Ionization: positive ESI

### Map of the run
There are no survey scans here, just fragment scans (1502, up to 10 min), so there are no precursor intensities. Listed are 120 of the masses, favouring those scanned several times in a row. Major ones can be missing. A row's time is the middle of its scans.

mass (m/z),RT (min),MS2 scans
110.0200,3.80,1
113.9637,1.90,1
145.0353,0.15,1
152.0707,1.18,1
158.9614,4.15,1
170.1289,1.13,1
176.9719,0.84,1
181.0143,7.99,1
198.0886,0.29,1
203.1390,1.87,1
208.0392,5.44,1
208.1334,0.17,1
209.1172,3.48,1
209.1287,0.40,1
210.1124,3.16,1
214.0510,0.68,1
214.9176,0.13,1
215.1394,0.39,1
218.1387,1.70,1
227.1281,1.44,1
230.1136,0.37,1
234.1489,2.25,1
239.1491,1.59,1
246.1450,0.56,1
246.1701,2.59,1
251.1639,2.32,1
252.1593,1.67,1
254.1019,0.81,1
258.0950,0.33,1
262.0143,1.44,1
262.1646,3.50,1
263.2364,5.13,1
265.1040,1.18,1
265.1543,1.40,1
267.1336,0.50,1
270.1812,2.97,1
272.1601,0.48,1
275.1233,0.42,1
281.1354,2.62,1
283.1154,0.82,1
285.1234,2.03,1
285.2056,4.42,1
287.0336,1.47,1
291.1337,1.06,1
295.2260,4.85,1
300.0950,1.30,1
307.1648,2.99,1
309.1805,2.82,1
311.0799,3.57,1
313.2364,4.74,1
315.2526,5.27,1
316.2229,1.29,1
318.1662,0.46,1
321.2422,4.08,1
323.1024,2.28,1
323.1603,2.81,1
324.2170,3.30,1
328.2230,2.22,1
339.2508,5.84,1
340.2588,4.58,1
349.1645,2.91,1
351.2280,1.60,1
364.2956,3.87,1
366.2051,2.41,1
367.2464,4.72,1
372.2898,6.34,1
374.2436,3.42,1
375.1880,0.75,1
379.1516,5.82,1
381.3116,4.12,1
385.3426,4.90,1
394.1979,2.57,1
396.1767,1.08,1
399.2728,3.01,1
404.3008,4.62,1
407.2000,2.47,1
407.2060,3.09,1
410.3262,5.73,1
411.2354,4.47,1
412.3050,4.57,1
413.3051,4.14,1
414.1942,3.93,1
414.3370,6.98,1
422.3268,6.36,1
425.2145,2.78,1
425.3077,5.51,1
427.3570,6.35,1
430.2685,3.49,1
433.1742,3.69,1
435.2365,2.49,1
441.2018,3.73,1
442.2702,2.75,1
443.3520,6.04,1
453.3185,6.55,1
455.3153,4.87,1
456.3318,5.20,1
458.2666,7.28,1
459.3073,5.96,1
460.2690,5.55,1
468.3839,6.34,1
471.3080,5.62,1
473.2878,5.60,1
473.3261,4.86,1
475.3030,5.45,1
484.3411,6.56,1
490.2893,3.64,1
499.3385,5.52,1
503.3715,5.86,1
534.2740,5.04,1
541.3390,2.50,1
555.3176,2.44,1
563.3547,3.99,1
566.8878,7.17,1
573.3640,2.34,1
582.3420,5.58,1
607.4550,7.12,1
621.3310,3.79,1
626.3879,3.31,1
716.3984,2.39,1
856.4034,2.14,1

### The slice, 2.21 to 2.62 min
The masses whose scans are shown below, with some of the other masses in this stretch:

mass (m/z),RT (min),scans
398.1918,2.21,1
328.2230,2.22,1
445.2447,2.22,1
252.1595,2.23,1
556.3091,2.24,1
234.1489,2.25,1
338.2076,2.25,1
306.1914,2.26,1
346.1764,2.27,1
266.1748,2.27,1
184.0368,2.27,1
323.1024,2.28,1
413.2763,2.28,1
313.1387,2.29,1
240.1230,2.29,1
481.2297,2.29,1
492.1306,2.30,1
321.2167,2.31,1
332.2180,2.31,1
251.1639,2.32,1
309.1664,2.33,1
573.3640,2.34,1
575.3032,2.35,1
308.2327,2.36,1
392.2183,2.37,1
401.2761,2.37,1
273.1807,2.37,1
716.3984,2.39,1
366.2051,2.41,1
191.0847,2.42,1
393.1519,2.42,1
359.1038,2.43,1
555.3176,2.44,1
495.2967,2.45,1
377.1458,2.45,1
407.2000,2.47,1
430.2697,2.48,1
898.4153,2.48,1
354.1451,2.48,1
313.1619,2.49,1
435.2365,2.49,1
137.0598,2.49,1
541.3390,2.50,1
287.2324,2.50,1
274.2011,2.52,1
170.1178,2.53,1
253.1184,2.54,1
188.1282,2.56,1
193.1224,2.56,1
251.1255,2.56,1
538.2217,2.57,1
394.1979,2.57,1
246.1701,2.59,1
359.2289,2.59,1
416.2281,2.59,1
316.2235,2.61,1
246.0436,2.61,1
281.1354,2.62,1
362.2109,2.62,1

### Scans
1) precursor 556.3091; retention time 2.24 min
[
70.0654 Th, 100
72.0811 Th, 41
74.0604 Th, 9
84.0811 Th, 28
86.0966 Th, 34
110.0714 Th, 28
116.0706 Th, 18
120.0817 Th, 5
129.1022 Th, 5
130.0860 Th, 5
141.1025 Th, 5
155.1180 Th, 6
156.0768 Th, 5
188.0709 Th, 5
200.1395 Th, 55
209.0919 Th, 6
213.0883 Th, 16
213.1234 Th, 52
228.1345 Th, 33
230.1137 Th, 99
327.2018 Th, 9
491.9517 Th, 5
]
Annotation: Likely formula C24H41N7O8 ([M+H]+, ion C24H42N7O8+).
Fragment ions:
70.0654 = C4H8N+
72.0811 = C4H10N+
74.0604 = C3H8NO+
84.0811 = C5H10N+
86.0966 = C5H12N+
110.0714 = C5H8N3+
116.0706 = C5H10NO2+
120.0817 = C8H10N+
129.1022 = C6H13N2O+
130.0860 = C6H12NO2+
141.1025 = C7H13N2O+
155.1180 = C8H15N2O+
156.0768 = C6H10N3O2+
188.0709 = C11H10NO2+
200.1395 = C9H18N3O2+
209.0919 = C10H13N2O3+
213.1234 = C10H17N2O3+
228.1345 = C10H18N3O3+
230.1137 = C9H16N3O4+

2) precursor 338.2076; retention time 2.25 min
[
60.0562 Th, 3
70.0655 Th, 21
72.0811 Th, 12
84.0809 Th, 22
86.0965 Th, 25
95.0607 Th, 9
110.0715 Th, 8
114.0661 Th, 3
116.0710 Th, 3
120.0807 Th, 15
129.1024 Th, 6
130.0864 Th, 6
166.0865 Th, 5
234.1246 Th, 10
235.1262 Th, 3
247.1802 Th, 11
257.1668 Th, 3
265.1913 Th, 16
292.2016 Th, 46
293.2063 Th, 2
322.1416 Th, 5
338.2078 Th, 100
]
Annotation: Best ion formula, uncertain: C17H28N3O4+.
Fragment ions:
70.0655 = C4H8N+
72.0811 = C4H10N+
84.0809 = C5H10N+
86.0965 = C5H12N+
95.0607 = C5H7N2+
110.0715 = C5H8N3+
114.0661 = C4H8N3O+
116.0710 = C5H10NO2+
120.0807 = C8H10N+
129.1024 = C6H13N2O+
130.0864 = C6H12NO2+
166.0865 = C9H12NO2+ loss of C8H16N2O2
234.1246 = C12H16N3O2+ loss of C5H12O2
247.1802 = C15H23N2O+ loss of C2H5NO3
265.1913 = C15H25N2O2+ loss of C2H3NO2
292.2016 = C16H26N3O2+ loss of CH2O2
338.2078 = precursor

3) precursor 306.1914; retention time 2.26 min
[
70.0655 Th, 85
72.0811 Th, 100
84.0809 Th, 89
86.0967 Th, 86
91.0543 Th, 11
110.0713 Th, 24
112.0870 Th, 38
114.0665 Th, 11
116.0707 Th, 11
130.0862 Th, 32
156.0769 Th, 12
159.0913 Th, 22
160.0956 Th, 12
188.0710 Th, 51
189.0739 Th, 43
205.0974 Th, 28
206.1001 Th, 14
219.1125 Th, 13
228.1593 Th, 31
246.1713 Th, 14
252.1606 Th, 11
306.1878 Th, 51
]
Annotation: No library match. Ranked ion formulas (unconfirmed): C14H28NO6+ 0.32. Neutral losses: 3 H2O to 252.1606, C2H4O2 to 246.1713. Low-mass fragments fit 159.0913 C10H11N2+, 116.0707 C5H10NO2+, 112.0870 C5H10N3+, 110.0713 C5H8N3+, 91.0543 C7H7+, 86.0967 C5H12N+, 84.0809 C5H10N+, 72.0811 C4H10N+, 70.0655 C4H8N+. Possible markers: 159.0913 (tryptophan immonium), 110.0713 (histidine immonium), 86.0967 (leucine or isoleucine immonium).

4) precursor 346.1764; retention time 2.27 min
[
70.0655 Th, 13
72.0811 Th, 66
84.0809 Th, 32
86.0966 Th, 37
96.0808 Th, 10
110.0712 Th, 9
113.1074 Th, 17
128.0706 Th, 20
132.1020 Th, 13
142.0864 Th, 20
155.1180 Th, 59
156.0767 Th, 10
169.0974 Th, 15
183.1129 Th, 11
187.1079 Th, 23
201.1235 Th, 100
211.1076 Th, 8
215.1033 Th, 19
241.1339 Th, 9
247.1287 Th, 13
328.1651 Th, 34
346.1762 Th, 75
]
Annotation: Best ion formula, uncertain: C18H24N3O4+.
Fragment ions:
70.0655 = C4H8N+
72.0811 = C4H10N+
84.0809 = C5H10N+
86.0966 = C5H12N+
96.0808 = C6H10N+
110.0712 = C5H8N3+
113.1074 = C6H13N2+
128.0706 = C6H10NO2+
132.1020 = C6H14NO2+
142.0864 = C7H12NO2+
155.1180 = C8H15N2O+ loss of C10H9NO3
156.0767 = C6H10N3O2+ loss of C12H14O2
169.0974 = C8H13N2O2+ loss of C10H11NO2
183.1129 = C9H15N2O2+ loss of C9H9NO2
187.1079 = C8H15N2O3+ loss of C10H9NO
201.1235 = C9H17N2O3+ loss of C9H7NO
211.1076 = C10H15N2O3+ loss of C8H9NO
215.1033 = C9H15N2O4+ loss of C9H9N
241.1339 = C15H17N2O+ loss of C3H7NO3
328.1651 = C18H22N3O3+ loss of H2O
346.1762 = precursor
Chance of each structure for C18H23N3O4 [M+H]+:
16% CC(=O)NC(CCCCNCC(=O)c1c[nH]c2ccccc12)C(=O)O (in silico)
84% none of these

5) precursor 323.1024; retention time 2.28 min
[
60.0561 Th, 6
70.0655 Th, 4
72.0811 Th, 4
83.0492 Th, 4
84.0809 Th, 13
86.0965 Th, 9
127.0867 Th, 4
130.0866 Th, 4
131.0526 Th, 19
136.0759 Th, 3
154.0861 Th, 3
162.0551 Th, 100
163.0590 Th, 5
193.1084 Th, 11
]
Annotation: Composition C18H15N2O4+; not identified further.
Fragment ions:
70.0655 = C4H8N+
162.0551 = C9H8NO2+ loss of C9H7NO2

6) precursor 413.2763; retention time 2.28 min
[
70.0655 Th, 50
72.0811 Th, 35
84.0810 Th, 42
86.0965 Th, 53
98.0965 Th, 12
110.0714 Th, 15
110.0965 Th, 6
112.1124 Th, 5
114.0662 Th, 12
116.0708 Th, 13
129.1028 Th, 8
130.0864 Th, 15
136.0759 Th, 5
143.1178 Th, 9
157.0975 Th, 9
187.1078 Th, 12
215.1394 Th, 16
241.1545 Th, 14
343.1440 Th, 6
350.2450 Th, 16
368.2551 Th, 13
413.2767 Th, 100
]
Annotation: Best ion formula, uncertain: C20H37N4O5+.
Fragment ions:
70.0655 = C4H8N+
72.0811 = C4H10N+
84.0810 = C5H10N+
86.0965 = C5H12N+
98.0965 = C6H12N+
110.0714 = C5H8N3+
110.0965 = C7H12N+
112.1124 = C7H14N+
114.0662 = C4H8N3O+
116.0708 = C5H10NO2+
129.1028 = C6H13N2O+
130.0864 = C6H12NO2+
136.0759 = C8H10NO+
143.1178 = C7H15N2O+
157.0975 = C7H13N2O2+
187.1078 = C8H15N2O3+
215.1394 = C10H19N2O3+ loss of C10H18N2O2
241.1545 = C12H21N2O3+ loss of C8H16N2O2
350.2450 = C19H32N3O3+ loss of CH5NO2
368.2551 = C19H34N3O4+ loss of CH3NO
413.2767 = precursor

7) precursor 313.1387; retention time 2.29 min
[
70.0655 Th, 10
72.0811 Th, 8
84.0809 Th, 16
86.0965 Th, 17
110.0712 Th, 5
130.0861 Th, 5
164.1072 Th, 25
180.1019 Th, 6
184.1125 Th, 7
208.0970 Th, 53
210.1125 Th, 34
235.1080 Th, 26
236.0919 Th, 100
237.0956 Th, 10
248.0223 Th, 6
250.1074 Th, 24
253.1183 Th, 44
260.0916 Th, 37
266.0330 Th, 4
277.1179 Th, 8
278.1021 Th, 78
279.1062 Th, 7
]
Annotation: Composition C14H21N2O6+; not identified further.
Fragment ions:
70.0655 = C4H8N+
72.0811 = C4H10N+
84.0809 = C5H10N+
86.0965 = C5H12N+
130.0861 = C6H12NO2+ loss of C8H9NO4
164.1072 = C10H14NO+ loss of C4H7NO5
180.1019 = C10H14NO2+ loss of C4H7NO4
184.1125 = C13H14N+
208.0970 = C11H14NO3+ loss of C3H7NO3
210.1125 = C11H16NO3+ loss of C3H5NO3
235.1080 = C12H15N2O3+ loss of C2H6O3
236.0919 = C12H14NO4+ loss of C2H7NO2
250.1074 = C13H16NO4+ loss of CH5NO2
253.1183 = C12H17N2O4+ loss of C2H4O2
260.0916 = C14H14NO4+ loss of 2 H2O + NH3
277.1179 = C14H17N2O4+ loss of 2 H2O
278.1021 = C14H16NO5+ loss of H2O + NH3

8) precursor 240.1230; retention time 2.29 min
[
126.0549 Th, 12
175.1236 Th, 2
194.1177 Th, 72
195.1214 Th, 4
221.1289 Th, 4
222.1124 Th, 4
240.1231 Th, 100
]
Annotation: Likely formula C12H17NO4 ([M+H]+, ion C12H18NO4+). Class: Carboxylic acids and derivatives.
Fragment ions:
126.0549 = C6H8NO2+ loss of C6H10O2
194.1177 = C11H16NO2+ loss of CH2O2
222.1124 = C12H16NO3+ loss of H2O
240.1231 = precursor

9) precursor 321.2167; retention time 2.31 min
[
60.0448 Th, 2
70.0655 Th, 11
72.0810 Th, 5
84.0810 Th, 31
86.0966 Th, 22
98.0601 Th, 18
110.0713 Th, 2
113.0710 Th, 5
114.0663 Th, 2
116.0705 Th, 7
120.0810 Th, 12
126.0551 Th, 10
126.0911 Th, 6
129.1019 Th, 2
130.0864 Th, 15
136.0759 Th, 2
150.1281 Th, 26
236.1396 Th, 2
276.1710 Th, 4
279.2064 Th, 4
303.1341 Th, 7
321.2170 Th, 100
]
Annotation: Best ion formula, uncertain: C18H29N2O3+.
Fragment ions:
60.0448 = C2H6NO+
70.0655 = C4H8N+
72.0810 = C4H10N+
84.0810 = C5H10N+
86.0966 = C5H12N+
98.0601 = C5H8NO+
113.0710 = C5H9N2O+
116.0705 = C5H10NO2+
120.0810 = C8H10N+
126.0551 = C6H8NO2+ loss of C12H21NO
126.0911 = C7H12NO+ loss of C11H17NO2
129.1019 = C6H13N2O+ loss of C12H16O2
130.0864 = C6H12NO2+ loss of C12H17NO
136.0759 = C8H10NO+ loss of C10H19NO2
150.1281 = C10H16N+ loss of C8H13NO3
276.1710 = C17H24O3+•
279.2064 = C16H27N2O2+ loss of C2H2O
321.2170 = precursor

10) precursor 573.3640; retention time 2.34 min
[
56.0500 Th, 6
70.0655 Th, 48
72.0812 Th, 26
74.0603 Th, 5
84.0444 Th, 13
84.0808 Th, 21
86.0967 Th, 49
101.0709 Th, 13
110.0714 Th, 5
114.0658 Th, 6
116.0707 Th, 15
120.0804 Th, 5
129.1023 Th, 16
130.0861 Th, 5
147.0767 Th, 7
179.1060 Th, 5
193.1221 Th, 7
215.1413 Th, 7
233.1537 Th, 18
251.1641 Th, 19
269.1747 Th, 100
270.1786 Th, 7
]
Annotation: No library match. Ranked ion formulas (unconfirmed): C31H49N4O6+ 0.18. Low-mass fragments fit 147.0767 C5H11N2O3+, 116.0707 C5H10NO2+, 114.0658 C4H8N3O+, 101.0709 C4H9N2O+, 86.0967 C5H12N+, 84.0808 C5H10N+, 84.0444 C4H6NO+, 72.0812 C4H10N+, 70.0655 C4H8N+, 56.0500 C3H6N+. Possible markers: 86.0967 (leucine or isoleucine immonium), 84.0808 (lysine or pipecolate immonium), 70.0655 (proline immonium).

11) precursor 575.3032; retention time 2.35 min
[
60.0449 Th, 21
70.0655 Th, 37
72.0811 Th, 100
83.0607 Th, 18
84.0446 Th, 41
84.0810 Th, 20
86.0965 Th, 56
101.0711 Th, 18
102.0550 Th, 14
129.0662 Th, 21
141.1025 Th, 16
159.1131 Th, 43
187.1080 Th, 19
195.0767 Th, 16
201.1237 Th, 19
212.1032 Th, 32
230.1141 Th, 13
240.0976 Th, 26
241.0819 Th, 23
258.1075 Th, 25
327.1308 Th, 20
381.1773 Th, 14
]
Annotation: Likely formula C24H42N6O10 ([M+H]+, ion C24H43N6O10+). Class: Carboxylic acids and derivatives.
Fragment ions:
60.0449 = C2H6NO+
70.0655 = C4H8N+
72.0811 = C4H10N+
83.0607 = C4H7N2+
84.0446 = C4H6NO+
84.0810 = C5H10N+
86.0965 = C5H12N+
101.0711 = C4H9N2O+
102.0550 = C4H8NO2+
129.0662 = C5H9N2O2+
141.1025 = C7H13N2O+
159.1131 = C7H15N2O2+
187.1080 = C8H15N2O3+
195.0767 = C9H11N2O3+
201.1237 = C9H17N2O3+
212.1032 = C9H14N3O3+
230.1141 = C9H16N3O4+
240.0976 = C10H14N3O4+
241.0819 = C10H13N2O5+
327.1308 = C13H19N4O6+

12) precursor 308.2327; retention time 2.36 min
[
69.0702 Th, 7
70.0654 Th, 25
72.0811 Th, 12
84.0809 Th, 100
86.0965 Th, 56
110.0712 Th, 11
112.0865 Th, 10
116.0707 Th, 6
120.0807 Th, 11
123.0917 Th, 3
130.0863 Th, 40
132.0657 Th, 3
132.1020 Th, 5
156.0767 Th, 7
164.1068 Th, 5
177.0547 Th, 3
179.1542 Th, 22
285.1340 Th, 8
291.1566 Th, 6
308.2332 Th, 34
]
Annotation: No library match. Ranked ion formulas (unconfirmed): C17H30N3O2+ 0.41. Low-mass fragments fit 156.0767 C6H10N3O2+, 132.1020 C6H14NO2+, 120.0807 C8H10N+, 116.0707 C5H10NO2+, 112.0865 C5H10N3+, 110.0712 C5H8N3+, 86.0965 C5H12N+, 84.0809 C5H10N+, 72.0811 C4H10N+, 70.0654 C4H8N+, 69.0702 C5H9+. Possible markers: 86.0965 (leucine or isoleucine immonium), 84.0809 (lysine or pipecolate immonium), 70.0654 (proline immonium).

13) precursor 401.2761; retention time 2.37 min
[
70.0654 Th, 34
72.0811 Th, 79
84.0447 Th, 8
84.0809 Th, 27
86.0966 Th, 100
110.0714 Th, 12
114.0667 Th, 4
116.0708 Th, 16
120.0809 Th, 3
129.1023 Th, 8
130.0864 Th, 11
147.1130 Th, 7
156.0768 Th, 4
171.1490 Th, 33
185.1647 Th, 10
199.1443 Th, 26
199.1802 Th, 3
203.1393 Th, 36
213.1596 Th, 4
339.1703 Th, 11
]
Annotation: Likely formula C19H36N4O5 ([M+H]+, ion C19H37N4O5+).
Fragment ions:
70.0654 = C4H8N+
72.0811 = C4H10N+
84.0447 = C4H6NO+
84.0809 = C5H10N+
86.0966 = C5H12N+
110.0714 = C5H8N3+
114.0667 = C4H8N3O+
116.0708 = C5H10NO2+
129.1023 = C6H13N2O+
130.0864 = C6H12NO2+
147.1130 = C6H15N2O2+
156.0768 = C6H10N3O2+
171.1490 = C9H19N2O+
185.1647 = C10H21N2O+
199.1443 = C10H19N2O2+
203.1393 = C9H19N2O3+ loss of C10H18N2O2
Chance of each structure for C19H36N4O5 [M+H]+:
13% CCC(C)C(NC(=O)C(NC(=O)C(N)C(C)C)C(C)C)C(=O)NC(C)C(=O)O
6% CCC(C)C(NC(=O)C(C)NC(=O)C(NC(=O)C(N)C(C)C)C(C)C)C(=O)O (in silico)
5% CC(C)CC(NC(=O)C(C)NC(=O)C(NC(=O)C(N)C(C)C)C(C)C)C(=O)O (in silico)
76% none of these

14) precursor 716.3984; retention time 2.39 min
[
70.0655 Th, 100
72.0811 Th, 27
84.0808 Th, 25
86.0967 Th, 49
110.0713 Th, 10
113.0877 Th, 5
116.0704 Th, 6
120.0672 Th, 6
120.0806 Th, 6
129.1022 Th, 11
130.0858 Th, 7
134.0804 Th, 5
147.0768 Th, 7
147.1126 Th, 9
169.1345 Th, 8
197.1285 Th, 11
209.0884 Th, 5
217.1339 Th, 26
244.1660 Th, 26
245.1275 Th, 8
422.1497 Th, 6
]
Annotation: Likely formula C35H53N7O9 ([M+H]+, ion C35H54N7O9+). Class: Carboxylic acids and derivatives.
Fragment ions:
70.0655 = C4H8N+
72.0811 = C4H10N+
84.0808 = C5H10N+
86.0967 = C5H12N+
110.0713 = C5H8N3+
116.0704 = C5H10NO2+
120.0806 = C8H10N+
129.1022 = C6H13N2O+
130.0858 = C6H12NO2+
134.0804 = C5H12NO3+
147.0768 = C5H11N2O3+
147.1126 = C6H15N2O2+
169.1345 = C9H17N2O+
197.1285 = C10H17N2O2+
209.0884 = C5H13N4O5+
217.1339 = C13H17N2O+
244.1660 = C11H22N3O3+
Chance of each structure for C35H53N7O9 [M+H]+:
20% CC(C)C(N)C(=O)N1CCCC1C(=O)NC(Cc1ccccc1)C(=O)NC(CCC(=O)O)C(=O)N1CCCC1C(=O)NC(CCCCN)C(=O)O (in silico)
80% none of these

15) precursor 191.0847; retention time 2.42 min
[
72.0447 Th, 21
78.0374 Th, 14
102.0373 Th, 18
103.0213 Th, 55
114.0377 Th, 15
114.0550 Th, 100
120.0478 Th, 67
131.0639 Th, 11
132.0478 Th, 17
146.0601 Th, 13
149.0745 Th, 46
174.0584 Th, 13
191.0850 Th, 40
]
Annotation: Composition C7H15N2O2S+; not identified further.
Fragment ions:
72.0447 = C3H6NO+ loss of C4H9NOS
78.0374 = C2H8NS+ loss of C5H7NO2
102.0373 = C4H8NS+ loss of C3H7NO2
103.0213 = C4H7OS+ loss of C3H8N2O
114.0377 = C5H8NS+ loss of C2H7NO2
114.0550 = C5H8NO2+ loss of C2H7NS
120.0478 = C4H10NOS+ loss of C3H5NO
131.0639 = C5H11N2S+ loss of C2H4O2
132.0478 = C5H10NOS+ loss of C2H5NO
149.0745 = C5H13N2OS+ loss of C2H2O
174.0584 = C7H12NO2S+ loss of NH3
191.0850 = precursor

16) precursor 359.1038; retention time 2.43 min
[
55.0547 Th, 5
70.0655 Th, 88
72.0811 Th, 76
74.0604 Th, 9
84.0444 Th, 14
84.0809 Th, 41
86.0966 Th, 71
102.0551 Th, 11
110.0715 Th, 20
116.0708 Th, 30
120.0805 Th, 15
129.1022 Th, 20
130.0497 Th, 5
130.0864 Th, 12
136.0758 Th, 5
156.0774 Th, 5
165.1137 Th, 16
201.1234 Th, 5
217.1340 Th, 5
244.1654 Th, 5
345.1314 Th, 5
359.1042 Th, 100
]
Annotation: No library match. Formula: undetermined. Low-mass fragments fit 130.0864 C6H12NO2+, 130.0497 C5H8NO3+, 120.0805 C8H10N+, 116.0708 C5H10NO2+, 102.0551 C4H8NO2+, 86.0966 C5H12N+, 84.0809 C5H10N+, 84.0444 C4H6NO+, 74.0604 C3H8NO+, 72.0811 C4H10N+, 70.0655 C4H8N+, 55.0547 C4H7+. Possible markers: 120.0805 (phenylalanine immonium), 86.0966 (leucine or isoleucine immonium), 84.0809 (lysine or pipecolate immonium).

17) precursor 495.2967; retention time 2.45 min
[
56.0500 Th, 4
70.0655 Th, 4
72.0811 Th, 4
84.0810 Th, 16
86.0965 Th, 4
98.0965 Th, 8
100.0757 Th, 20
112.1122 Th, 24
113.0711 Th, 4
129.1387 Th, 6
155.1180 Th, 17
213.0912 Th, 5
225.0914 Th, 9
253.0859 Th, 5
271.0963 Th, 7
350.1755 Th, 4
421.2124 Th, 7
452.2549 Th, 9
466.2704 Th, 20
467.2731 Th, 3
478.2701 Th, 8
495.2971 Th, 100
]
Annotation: Likely formula C28H38N4O4 ([M+H]+, ion C28H39N4O4+). Class: Macrolactams.
Fragment ions:
56.0500 = C3H6N+
70.0655 = C4H8N+
72.0811 = C4H10N+
84.0810 = C5H10N+
86.0965 = C5H12N+
98.0965 = C6H12N+
100.0757 = C5H10NO+
112.1122 = C7H14N+
113.0711 = C5H9N2O+
129.1387 = C7H17N2+
155.1180 = C8H15N2O+
213.0912 = C14H13O2+
225.0914 = C15H13O2+
253.0859 = C16H13O3+
271.0963 = C16H15O4+
350.1755 = C22H24NO3+ loss of C6H15N3O
421.2124 = C25H29N2O4+ loss of C3H10N2
452.2549 = C26H34N3O4+ loss of C2H5N
466.2704 = C27H36N3O4+ loss of CH3N
478.2701 = C28H36N3O4+ loss of NH3
495.2971 = precursor
Chance of each structure for C28H38N4O4 [M+H]+:
18% O=C1CC2NCCCNCCCCN(CCCN1)C(=O)CCc1ccc(O)c(c1)Oc1ccc2cc1 (in silico)
82% none of these

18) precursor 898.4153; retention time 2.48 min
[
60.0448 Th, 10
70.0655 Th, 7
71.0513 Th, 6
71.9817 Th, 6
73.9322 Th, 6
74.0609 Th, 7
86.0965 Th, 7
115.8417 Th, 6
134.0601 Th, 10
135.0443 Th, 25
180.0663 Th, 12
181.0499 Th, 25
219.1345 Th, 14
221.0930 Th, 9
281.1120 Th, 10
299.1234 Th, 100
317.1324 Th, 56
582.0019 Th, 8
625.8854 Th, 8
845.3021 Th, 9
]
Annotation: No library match. Formula: undetermined. Low-mass fragments fit 86.0965 C5H12N+, 74.0609 C3H8NO+, 70.0655 C4H8N+, 60.0448 C2H6NO+.

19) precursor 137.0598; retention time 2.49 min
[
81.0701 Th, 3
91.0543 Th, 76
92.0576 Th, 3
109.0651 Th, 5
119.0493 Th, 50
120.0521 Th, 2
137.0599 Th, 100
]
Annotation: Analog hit: 2-Aminobenzoic acid | Nc1ccccc1C(=O)O | [M+H]+ | delta -0.9952 | +CH -N. So [M+H]+ of C8H8O2.
Fragment ions:
91.0543 = C7H7+ loss of CH2O2
109.0651 = C7H9O+ loss of CO
119.0493 = C8H7O+ loss of H2O
137.0599 = precursor

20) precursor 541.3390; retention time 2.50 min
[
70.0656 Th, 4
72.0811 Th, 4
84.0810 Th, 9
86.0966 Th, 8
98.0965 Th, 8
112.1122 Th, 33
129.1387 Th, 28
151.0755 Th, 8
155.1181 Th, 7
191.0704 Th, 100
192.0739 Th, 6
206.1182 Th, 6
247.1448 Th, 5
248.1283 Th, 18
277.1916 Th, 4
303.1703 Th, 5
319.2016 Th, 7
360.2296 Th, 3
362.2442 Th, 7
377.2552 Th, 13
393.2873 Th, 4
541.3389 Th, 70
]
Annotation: Likely formula C30H44N4O5 ([M+H]+, ion C30H45N4O5+).
Fragment ions:
70.0656 = C4H8N+
72.0811 = C4H10N+
84.0810 = C5H10N+
86.0966 = C5H12N+
98.0965 = C6H12N+
112.1122 = C7H14N+
129.1387 = C7H17N2+
151.0755 = C9H11O2+
155.1181 = C8H15N2O+
191.0704 = C11H11O3+
206.1182 = C12H16NO2+
247.1448 = C14H19N2O2+
248.1283 = C14H18NO3+
303.1703 = C17H23N2O3+
319.2016 = C18H27N2O3+
362.2442 = C20H32N3O3+ loss of C10H13NO2
377.2552 = C20H33N4O3+ loss of C10H12O2
393.2873 = C21H37N4O3+ loss of C9H8O2
541.3389 = precursor

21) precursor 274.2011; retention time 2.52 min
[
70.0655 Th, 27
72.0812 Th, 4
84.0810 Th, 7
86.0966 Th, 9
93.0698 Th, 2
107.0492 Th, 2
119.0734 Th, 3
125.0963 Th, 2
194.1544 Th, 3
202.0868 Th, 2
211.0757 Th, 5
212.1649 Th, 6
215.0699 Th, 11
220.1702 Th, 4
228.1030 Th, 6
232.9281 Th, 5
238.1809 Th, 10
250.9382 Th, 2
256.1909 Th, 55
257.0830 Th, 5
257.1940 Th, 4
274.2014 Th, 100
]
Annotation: Likely formula C14H27NO4 ([M+H]+, ion C14H28NO4+).
Fragment ions:
70.0655 = C4H8N+
72.0812 = C4H10N+
84.0810 = C5H10N+ loss of C9H18O4
86.0966 = C5H12N+ loss of C9H16O4
194.1544 = C12H20NO+
212.1649 = C12H22NO2+ loss of C2H6O2
220.1702 = C14H22NO+ loss of 3 H2O
238.1809 = C14H24NO2+ loss of 2 H2O
256.1909 = C14H26NO3+ loss of H2O
274.2014 = precursor

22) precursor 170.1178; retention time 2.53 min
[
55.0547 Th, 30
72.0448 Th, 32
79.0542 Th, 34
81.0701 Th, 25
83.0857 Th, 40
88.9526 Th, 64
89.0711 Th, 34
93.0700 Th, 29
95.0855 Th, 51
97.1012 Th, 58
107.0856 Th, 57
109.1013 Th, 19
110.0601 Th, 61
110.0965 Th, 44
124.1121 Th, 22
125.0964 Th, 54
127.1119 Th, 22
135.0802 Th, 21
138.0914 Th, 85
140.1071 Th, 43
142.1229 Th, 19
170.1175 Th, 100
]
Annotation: Composition C9H16NO2+; not identified further.
Fragment ions:
55.0547 = C4H7+ loss of C5H9NO2
72.0448 = C3H6NO+ loss of C6H10O
79.0542 = C6H7+ loss of C3H9NO2
81.0701 = C6H9+ loss of C3H7NO2
83.0857 = C6H11+ loss of C3H5NO2
93.0700 = C7H9+ loss of C2H7NO2
95.0855 = C7H11+ loss of C2H5NO2
97.1012 = C7H13+ loss of C2H3NO2
107.0856 = C8H11+ loss of CH5NO2
109.1013 = C8H13+ loss of CH3NO2
110.0601 = C6H8NO+ loss of C3H8O
110.0965 = C7H12N+ loss of C2H4O2
124.1121 = C8H14N+ loss of CH2O2
125.0964 = C8H13O+ loss of CH3NO
127.1119 = C8H15O+ loss of HNCO
135.0802 = C9H11O+ loss of H2O + NH3
138.0914 = C8H12NO+ loss of CH4O
140.1071 = C8H14NO+ loss of CH2O
142.1229 = C8H16NO+ loss of CO
170.1175 = precursor

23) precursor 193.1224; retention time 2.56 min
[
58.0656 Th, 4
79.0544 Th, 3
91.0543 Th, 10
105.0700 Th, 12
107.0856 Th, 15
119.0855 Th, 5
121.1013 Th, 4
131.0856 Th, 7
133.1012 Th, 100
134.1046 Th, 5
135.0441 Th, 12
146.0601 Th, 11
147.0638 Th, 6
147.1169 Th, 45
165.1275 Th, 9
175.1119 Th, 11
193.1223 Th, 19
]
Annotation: Composition C12H17O2+; not identified further.
Fragment ions:
91.0543 = C7H7+ loss of C5H10O2
105.0700 = C8H9+ loss of C4H8O2
107.0856 = C8H11+ loss of C4H6O2
119.0855 = C9H11+ loss of C3H6O2
131.0856 = C10H11+ loss of C2H6O2
133.1012 = C10H13+ loss of C2H4O2
135.0441 = C8H7O2+ loss of C4H10
147.1169 = C11H15+ loss of CH2O2
165.1275 = C11H17O+ loss of CO
175.1119 = C12H15O+ loss of H2O
193.1223 = precursor

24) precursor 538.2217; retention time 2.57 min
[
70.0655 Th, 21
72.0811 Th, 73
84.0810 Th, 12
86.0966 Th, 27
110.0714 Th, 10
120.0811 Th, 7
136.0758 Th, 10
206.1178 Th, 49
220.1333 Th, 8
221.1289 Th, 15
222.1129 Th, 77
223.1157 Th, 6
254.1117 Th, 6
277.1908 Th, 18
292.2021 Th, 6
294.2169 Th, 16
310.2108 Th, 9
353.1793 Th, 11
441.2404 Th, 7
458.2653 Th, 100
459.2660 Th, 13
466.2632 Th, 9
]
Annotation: Likely formula C25H35N3O8S ([M+H]+, ion C25H36N3O8S+).
Fragment ions:
70.0655 = C4H8N+
72.0811 = C4H10N+
84.0810 = C5H10N+
86.0966 = C5H12N+
110.0714 = C5H8N3+
120.0811 = C8H10N+
136.0758 = C8H10NO+
206.1178 = C12H16NO2+
220.1333 = C13H18NO2+
221.1289 = C12H17N2O2+
222.1129 = C12H16NO3+
277.1908 = C16H25N2O2+
292.2021 = C16H26N3O2+
294.2169 = C16H28N3O2+
353.1793 = C19H29O4S+ loss of C6H7N3O4
441.2404 = C25H33N2O5+ loss of H3NO3S
458.2653 = C25H36N3O5+ loss of SO3

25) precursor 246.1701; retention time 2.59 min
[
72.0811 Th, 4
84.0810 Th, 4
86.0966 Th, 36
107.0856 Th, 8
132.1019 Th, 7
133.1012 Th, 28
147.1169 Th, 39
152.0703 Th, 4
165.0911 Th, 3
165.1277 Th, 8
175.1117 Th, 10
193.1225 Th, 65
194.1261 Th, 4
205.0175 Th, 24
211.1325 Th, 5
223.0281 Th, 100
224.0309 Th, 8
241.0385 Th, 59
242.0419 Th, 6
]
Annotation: Composition C12H24NO4+; not identified further. Much of the strong signal is not assigned to this ion.

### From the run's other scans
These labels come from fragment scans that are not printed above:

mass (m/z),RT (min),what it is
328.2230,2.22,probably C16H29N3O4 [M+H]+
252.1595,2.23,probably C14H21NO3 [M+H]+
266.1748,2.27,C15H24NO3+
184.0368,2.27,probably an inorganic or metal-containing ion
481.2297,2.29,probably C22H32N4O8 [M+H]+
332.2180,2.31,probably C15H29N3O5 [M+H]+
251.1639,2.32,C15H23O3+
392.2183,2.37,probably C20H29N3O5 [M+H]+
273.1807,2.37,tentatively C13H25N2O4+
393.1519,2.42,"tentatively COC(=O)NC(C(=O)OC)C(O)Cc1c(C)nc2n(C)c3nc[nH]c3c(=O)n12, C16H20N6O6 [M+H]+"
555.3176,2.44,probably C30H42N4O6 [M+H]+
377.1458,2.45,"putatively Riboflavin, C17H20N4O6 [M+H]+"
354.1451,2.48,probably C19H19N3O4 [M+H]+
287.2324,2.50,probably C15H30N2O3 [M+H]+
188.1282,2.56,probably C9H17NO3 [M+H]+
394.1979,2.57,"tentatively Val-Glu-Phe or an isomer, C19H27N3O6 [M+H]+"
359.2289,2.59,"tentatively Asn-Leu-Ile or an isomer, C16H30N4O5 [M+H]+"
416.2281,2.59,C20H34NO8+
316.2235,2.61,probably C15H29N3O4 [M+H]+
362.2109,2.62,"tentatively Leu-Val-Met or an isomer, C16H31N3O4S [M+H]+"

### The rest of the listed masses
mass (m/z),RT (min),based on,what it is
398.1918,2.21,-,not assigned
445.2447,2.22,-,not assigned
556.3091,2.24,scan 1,probably C24H41N7O8 [M+H]+
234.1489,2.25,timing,probably [M+H-H2O]+ of the molecule that gives 252.1595 (C14H21NO3)
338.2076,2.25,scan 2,tentatively C17H28N3O4+
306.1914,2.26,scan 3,not assigned
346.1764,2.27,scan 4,tentatively C18H24N3O4+
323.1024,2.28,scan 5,C18H15N2O4+
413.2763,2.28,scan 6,tentatively C20H37N4O5+
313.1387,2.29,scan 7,C14H21N2O6+
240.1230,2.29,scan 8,probably C12H17NO4 [M+H]+
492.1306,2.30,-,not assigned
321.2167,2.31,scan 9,tentatively C18H29N2O3+
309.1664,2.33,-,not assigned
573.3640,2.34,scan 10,not assigned
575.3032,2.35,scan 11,probably C24H42N6O10 [M+H]+
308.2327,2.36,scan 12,not assigned
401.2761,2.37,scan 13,probably C19H36N4O5 [M+H]+
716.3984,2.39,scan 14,probably C35H53N7O9 [M+H]+
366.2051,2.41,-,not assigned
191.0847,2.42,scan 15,C7H15N2O2S+
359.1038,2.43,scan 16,not assigned
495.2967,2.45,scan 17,probably C28H38N4O4 [M+H]+
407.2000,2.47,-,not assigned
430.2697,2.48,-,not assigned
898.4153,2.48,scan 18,not assigned
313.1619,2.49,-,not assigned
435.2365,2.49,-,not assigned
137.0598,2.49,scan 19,probably C8H8O2 [M+H]+
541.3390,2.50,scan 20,probably C30H44N4O5 [M+H]+
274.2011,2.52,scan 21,probably C14H27NO4 [M+H]+
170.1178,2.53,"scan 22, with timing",probably [M+H-H2O]+ of the molecule that gives 188.1282 (C9H17NO3)
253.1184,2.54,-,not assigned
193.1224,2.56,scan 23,C12H17O2+
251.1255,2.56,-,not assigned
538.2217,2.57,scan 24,probably C25H35N3O8S [M+H]+
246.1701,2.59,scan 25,probably C12H24NO4+ (the spectrum may be mixed)
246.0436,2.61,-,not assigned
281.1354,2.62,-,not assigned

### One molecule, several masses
- At 2.23 min, 2 masses probably come from one molecule, C14H21NO3: 252.1595 [M+H]+ and 234.1489 [M+H-H2O]+.
- At 2.56 min, 2 masses probably come from one molecule, C9H17NO3: 188.1282 [M+H]+ and 170.1178 [M+H-H2O]+.